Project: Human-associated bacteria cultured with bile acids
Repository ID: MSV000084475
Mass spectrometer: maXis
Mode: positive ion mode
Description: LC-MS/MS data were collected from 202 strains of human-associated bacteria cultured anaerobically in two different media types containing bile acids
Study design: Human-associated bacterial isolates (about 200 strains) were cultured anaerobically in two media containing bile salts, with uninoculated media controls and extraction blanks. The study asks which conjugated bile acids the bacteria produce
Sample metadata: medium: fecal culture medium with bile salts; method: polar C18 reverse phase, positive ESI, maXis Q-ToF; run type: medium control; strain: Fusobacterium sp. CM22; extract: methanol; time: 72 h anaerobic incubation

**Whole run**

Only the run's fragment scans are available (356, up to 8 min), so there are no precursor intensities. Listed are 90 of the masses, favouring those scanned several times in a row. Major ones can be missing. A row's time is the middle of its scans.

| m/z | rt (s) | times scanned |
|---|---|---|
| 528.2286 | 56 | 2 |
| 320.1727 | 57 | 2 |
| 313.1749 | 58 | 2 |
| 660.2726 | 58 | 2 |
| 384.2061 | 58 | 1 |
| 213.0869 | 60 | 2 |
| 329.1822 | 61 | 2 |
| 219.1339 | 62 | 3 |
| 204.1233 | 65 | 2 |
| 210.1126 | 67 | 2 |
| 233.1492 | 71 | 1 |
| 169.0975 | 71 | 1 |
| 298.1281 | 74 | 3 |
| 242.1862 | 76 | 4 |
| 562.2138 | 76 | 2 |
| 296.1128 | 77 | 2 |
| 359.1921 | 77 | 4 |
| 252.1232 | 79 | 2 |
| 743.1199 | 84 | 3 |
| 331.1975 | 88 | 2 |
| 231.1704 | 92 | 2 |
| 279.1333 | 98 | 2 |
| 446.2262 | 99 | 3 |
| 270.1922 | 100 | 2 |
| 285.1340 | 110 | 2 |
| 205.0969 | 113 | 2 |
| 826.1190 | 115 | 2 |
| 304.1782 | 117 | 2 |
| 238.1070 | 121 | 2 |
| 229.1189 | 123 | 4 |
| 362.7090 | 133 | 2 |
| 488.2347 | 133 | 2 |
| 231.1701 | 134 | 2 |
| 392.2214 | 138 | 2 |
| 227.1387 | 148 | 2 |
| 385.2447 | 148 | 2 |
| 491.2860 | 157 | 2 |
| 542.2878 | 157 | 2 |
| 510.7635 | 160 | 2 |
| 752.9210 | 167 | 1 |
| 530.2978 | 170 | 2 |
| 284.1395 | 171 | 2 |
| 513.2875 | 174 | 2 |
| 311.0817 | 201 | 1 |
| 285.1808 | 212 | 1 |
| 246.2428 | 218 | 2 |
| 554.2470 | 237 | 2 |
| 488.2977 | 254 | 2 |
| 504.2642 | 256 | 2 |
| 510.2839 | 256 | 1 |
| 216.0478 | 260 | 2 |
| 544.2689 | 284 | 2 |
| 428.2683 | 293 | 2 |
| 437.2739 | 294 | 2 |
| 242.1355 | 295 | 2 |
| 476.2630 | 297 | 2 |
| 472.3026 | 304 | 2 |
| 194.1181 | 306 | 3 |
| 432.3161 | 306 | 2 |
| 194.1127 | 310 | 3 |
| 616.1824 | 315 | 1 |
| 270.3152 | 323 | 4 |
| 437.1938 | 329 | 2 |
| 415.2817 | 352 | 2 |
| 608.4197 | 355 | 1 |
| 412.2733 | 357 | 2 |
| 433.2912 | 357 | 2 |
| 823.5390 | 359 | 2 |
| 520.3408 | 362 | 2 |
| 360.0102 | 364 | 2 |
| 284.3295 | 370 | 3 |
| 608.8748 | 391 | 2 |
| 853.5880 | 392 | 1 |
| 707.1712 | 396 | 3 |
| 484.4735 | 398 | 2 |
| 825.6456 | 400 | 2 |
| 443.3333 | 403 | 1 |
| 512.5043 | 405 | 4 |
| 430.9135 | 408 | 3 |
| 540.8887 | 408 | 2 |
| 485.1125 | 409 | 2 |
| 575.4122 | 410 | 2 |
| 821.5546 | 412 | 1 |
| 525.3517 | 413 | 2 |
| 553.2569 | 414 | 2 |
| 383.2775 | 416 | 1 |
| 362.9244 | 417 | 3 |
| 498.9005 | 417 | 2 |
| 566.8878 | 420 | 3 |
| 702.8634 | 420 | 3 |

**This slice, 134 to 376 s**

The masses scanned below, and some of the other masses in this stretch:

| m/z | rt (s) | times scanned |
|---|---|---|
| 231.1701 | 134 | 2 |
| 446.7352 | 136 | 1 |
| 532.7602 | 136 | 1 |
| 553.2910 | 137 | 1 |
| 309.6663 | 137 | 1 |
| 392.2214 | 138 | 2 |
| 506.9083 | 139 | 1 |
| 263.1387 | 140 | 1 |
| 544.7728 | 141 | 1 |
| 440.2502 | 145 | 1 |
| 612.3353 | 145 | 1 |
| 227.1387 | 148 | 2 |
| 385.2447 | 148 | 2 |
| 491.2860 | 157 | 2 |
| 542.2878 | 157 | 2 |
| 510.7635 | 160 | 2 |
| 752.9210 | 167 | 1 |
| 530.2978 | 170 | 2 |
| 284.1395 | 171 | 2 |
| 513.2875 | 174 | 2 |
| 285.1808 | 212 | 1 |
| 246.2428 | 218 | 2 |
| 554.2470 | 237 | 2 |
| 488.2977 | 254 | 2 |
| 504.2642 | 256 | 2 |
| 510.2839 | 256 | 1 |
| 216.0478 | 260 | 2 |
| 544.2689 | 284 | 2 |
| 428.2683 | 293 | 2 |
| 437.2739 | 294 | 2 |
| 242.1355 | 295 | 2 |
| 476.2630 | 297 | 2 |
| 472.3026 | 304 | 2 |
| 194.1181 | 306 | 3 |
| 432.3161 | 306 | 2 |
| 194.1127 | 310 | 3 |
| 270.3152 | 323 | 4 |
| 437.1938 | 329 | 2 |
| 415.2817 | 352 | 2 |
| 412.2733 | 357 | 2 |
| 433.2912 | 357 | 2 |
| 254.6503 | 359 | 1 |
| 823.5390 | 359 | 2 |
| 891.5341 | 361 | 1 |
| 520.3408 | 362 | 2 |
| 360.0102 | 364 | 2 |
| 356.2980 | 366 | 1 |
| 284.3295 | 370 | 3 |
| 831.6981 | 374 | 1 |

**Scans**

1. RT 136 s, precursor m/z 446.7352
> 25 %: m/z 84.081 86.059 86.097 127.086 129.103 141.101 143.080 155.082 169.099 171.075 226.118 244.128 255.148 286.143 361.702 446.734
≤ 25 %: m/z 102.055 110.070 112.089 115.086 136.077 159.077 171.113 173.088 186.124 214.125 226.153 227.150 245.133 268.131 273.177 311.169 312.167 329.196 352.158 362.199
By mass alone: 129.103 C6H13N2O+, 115.086 C5H11N2O+, 102.055 C4H8NO2+, 86.097 C5H12N+, 86.059 C4H8NO+, 84.081 C5H10N+. No formula scored well. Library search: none.

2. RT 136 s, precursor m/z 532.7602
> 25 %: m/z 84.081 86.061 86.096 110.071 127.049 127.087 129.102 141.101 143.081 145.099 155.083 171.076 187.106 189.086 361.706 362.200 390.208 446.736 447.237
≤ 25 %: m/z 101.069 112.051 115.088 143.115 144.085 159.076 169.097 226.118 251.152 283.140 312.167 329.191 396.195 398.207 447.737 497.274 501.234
By mass alone: 159.076 C6H11N2O3+, 143.081 C6H11N2O2+, 110.071 C5H8N3+, 86.096 C5H12N+, 86.061 C4H8NO+, 84.081 C5H10N+. No formula scored well. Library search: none.

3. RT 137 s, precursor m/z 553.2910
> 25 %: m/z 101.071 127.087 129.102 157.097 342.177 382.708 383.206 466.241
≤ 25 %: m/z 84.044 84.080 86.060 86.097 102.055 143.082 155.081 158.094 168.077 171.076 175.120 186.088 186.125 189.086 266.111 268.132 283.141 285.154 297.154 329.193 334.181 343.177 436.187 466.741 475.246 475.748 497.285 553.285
By mass alone: 171.076 C7H11N2O3+, 129.102 C6H13N2O+, 127.087 C6H11N2O+, 102.055 C4H8NO2+, 101.071 C4H9N2O+, 86.097 C5H12N+, 86.060 C4H8NO+, 84.080 C5H10N+, 84.044 C4H6NO+. No formula scored well. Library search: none.

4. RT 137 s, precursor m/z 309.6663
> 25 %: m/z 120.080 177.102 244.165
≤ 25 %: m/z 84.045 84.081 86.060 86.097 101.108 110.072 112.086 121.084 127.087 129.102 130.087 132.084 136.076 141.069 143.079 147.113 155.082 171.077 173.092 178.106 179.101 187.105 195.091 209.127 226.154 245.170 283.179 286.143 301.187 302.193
By mass alone: 86.097 C5H12N+, 86.060 C4H8NO+, 84.081 C5H10N+. No formula scored well. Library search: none.

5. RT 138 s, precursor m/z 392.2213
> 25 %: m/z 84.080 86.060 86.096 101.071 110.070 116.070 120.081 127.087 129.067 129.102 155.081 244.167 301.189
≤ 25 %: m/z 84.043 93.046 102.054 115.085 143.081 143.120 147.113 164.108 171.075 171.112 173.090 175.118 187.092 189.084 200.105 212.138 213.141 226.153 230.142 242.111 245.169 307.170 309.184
By mass alone: 164.108 C10H14NO+, 147.113 C6H15N2O2+, 143.081 C6H11N2O2+, 120.081 C8H10N+, 116.070 C5H10NO2+, 110.070 C5H8N3+, 102.054 C4H8NO2+, 101.071 C4H9N2O+, 86.096 C5H12N+, 86.060 C4H8NO+, 84.080 C5H10N+. No formula scored well. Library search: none.

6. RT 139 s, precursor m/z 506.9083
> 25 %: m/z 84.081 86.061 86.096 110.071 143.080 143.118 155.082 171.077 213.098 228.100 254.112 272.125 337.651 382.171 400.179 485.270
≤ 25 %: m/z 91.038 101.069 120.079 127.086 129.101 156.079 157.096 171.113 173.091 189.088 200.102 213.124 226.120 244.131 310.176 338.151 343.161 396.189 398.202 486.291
By mass alone: 173.091 C7H13N2O3+, 91.038 C3H7O3+, 86.096 C5H12N+, 86.061 C4H8NO+, 84.081 C5H10N+. No formula scored well. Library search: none.

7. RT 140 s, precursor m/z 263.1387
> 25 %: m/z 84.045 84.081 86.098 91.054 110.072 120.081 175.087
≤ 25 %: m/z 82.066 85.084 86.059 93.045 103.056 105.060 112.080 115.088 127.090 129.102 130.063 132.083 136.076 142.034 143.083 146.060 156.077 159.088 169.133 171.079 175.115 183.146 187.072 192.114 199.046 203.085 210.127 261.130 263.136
Likely formula C14H18N2O3 ([M+H]+, ion C14H19N2O3+). A better scan would help confirm this. (p = 0.78).
Peak assignments: 192.114 = C12H16O2+•; 175.087 = C10H11N2O+ (C4H8O2 lost); 146.060 = C9H8NO+; 136.076 = C8H10NO+; 129.102 = C6H13N2O+; 120.081 = C8H10N+; 93.045 = C5H5N2+; 91.054 = C7H7+; 84.081 = C5H10N+; 84.045 = C4H6NO+; 82.066 = C5H8N+

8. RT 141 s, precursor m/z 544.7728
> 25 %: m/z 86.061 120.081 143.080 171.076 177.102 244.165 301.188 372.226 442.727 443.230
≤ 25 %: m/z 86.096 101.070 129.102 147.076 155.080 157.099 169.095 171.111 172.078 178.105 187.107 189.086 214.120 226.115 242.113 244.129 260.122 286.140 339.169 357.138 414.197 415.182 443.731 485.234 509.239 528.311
By mass alone: 171.076 C7H11N2O3+, 147.076 C5H11N2O3+, 120.081 C8H10N+, 101.070 C4H9N2O+, 86.096 C5H12N+, 86.061 C4H8NO+. No formula scored well. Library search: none.

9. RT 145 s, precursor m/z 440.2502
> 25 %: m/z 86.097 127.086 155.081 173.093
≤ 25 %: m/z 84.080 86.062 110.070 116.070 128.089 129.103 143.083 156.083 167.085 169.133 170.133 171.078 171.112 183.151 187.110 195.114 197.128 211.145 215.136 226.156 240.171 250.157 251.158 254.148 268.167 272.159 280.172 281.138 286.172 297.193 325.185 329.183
Tentatively CC(C)CC(NC(=O)C1CCCN1C(=O)CN)C(=O)NCC(=O)N1CCCC1C(=O)O or a related isomer (C20H33N5O6, [M+H]+). (p = 0.51).
Possible structures for C20H33N5O6 [M+H]+ (probability): CC(C)CC(NC(=O)C1CCCN1C(=O)CN)C(=O)NCC(=O)N1CCCC1C(=O)O 0.39; CCC(C)C(NC(=O)C1CCCN1C(=O)CN)C(=O)NCC(=O)N1CCCC1C(=O)O 0.15; not listed 0.46
Peak assignments: 329.183 = C14H25N4O5+; 325.185 = C15H25N4O4+; 286.172 = C8H24N5O6+; 272.159 = C12H22N3O4+; 268.167 = C15H24O4+•; 240.171 = C12H22N3O2+; 226.156 = C11H20N3O2+; 211.145 = C11H19N2O2+; 197.128 = C10H17N2O2+; 187.110 = C11H13N3+•; 173.093 = C7H13N2O3+; 171.112 = C8H15N2O2+; 169.133 = C9H17N2O+; 167.085 = C13H11+; 155.081 = C7H11N2O2+; 129.103 = C6H13N2O+; 127.086 = C6H11N2O+; 116.070 = C5H10NO2+; 86.097 = C5H12N+; 84.080 = C5H10N+

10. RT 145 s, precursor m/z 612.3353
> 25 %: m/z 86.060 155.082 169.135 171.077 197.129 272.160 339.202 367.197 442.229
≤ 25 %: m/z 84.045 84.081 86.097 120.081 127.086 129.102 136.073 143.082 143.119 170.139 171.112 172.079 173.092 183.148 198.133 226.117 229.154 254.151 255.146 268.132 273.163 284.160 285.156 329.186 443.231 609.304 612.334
Best ion formula, uncertain: C27H46N7O9+. (p = 0.60).
Peak assignments: 612.334 = C27H46N7O9+ precursor; 442.229 = C19H32N5O7+; 329.186 = C19H25N2O3+; 285.156 = C12H21N4O4+; 272.160 = C12H22N3O4+; 229.154 = C11H21N2O3+; 197.129 = C10H17N2O2+; 173.092 = C7H13N2O3+; 171.077 = C7H11N2O3+; 155.082 = C7H11N2O2+; 143.119 = C7H15N2O+; 143.082 = C6H11N2O2+; 129.102 = C6H13N2O+; 127.086 = C6H11N2O+; 120.081 = C8H10N+; 86.097 = C5H12N+; 86.060 = C4H8NO+; 84.081 = C5H10N+; 84.045 = C4H6NO+

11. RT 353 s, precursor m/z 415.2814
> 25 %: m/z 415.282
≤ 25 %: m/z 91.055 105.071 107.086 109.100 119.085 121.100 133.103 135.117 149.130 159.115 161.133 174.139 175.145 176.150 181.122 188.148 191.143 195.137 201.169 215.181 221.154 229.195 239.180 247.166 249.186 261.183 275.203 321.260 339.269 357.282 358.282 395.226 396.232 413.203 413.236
Ion formula C24H40NaO4+; adduct and structure open. A better scan would help confirm this.

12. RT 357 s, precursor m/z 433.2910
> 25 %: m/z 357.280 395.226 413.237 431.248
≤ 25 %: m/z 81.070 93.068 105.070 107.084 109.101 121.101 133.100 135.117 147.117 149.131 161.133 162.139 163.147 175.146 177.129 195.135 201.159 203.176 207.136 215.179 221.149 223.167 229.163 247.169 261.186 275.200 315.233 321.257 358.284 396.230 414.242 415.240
Best ion formula, uncertain: C24H42NaO5+. This ion alone may not settle the call. Much of the strong signal is not assigned to this ion.

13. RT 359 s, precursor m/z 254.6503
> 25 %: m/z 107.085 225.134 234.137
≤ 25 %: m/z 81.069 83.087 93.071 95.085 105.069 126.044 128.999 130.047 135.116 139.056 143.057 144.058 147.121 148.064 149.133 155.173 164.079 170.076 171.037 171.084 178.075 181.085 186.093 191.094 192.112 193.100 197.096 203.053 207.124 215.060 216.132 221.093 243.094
No formula scored well. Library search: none.

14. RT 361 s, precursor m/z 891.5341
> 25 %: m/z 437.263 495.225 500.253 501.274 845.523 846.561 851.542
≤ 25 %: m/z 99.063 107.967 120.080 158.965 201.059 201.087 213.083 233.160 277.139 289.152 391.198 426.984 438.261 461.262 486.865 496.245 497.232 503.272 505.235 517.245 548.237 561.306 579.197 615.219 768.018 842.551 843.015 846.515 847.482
Precursor loses CH3NO to 846.515. By mass alone: 120.080 C8H10N+. No formula scored well. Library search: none.

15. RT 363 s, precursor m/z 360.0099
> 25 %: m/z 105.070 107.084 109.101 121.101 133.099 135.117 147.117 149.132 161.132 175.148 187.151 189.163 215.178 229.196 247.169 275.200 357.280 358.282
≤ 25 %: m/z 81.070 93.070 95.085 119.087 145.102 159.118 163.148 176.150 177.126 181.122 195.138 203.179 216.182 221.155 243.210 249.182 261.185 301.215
By mass alone: 159.118 C12H15+, 149.132 C11H17+, 147.117 C11H15+, 145.102 C11H13+, 135.117 C10H15+, 121.101 C9H13+, 109.101 C8H13+, 105.070 C8H9+, 93.070 C7H9+, 81.070 C6H9+. No formula scored well. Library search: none.

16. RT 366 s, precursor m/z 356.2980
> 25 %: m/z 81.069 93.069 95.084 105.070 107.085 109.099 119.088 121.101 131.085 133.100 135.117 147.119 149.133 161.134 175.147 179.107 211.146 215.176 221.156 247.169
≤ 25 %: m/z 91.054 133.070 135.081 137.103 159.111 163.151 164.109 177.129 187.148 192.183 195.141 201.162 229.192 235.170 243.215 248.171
By mass alone: 149.133 C11H17+, 135.117 C10H15+, 135.081 C9H11O+, 131.085 C10H11+, 121.101 C9H13+, 107.085 C8H11+, 105.070 C8H9+, 91.054 C7H7+, 81.069 C6H9+. No formula scored well. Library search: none.

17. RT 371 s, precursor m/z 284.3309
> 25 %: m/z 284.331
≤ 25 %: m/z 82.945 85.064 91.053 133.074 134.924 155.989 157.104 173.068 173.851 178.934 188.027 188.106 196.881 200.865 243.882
Best ion formula, uncertain: C19H42N+. A better scan would help confirm this.

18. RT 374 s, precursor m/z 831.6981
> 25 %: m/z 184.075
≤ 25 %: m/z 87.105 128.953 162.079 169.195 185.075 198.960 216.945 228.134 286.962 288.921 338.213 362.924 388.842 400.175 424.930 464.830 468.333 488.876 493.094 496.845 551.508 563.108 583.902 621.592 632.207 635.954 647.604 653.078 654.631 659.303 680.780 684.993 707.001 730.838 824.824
Likely the lipid SM 42:1;O3 (C47H95N2O7P, [M+H]+). A better scan would help confirm this. (p = 0.75).
Peak assignments: 621.592 = C39H77N2O3+; 338.213 = C22H28NO2+; 184.075 = C12H10NO+; 169.195 = C12H25+

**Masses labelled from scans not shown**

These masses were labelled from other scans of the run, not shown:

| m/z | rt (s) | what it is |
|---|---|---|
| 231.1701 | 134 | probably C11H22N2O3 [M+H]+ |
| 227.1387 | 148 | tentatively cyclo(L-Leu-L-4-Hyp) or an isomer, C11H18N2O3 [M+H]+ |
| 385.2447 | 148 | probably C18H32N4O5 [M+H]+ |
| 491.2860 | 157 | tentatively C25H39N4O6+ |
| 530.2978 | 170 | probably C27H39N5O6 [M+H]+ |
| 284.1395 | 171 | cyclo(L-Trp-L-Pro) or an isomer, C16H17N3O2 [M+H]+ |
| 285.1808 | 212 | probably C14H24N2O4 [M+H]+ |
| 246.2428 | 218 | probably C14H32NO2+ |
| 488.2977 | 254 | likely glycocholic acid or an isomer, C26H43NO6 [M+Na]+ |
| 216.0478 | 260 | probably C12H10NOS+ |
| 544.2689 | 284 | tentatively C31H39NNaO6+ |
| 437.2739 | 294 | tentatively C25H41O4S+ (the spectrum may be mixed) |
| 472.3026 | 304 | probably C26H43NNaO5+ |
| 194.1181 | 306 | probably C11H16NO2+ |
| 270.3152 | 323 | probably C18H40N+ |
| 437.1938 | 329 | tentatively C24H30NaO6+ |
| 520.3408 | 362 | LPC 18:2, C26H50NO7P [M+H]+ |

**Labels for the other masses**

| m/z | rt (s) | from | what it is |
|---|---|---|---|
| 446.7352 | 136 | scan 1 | unlabelled |
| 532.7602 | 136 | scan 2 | unlabelled |
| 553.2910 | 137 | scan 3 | unlabelled |
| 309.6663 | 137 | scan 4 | unlabelled |
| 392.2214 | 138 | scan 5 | unlabelled |
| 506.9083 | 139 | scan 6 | unlabelled |
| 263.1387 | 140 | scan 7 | probably C14H18N2O3 [M+H]+ |
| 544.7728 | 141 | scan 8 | unlabelled |
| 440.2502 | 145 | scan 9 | tentatively CC(C)CC(NC(=O)C1CCCN1C(=O)CN)C(=O)NCC(=O)N1CCCC1C(=O)O or an isomer, C20H33N5O6 [M+H]+ |
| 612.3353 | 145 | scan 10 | tentatively C27H46N7O9+ |
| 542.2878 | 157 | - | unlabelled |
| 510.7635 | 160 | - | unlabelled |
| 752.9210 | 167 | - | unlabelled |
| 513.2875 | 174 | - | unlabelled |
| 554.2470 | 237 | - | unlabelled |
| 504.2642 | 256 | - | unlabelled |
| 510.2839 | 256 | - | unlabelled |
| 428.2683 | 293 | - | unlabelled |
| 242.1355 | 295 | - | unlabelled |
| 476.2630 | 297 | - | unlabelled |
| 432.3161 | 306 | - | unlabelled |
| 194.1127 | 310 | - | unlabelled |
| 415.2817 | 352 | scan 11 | probably C24H40NaO4+ |
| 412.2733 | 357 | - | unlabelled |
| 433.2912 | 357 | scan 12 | tentatively C24H42NaO5+ (the spectrum may be mixed) |
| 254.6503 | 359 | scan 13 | unlabelled |
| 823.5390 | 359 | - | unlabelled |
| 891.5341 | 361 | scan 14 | unlabelled |
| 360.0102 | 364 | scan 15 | unlabelled |
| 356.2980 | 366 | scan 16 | unlabelled |
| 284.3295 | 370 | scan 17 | tentatively C19H42N+ |
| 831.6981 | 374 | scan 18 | likely SM 42:1;O3, C47H95N2O7P [M+H]+ |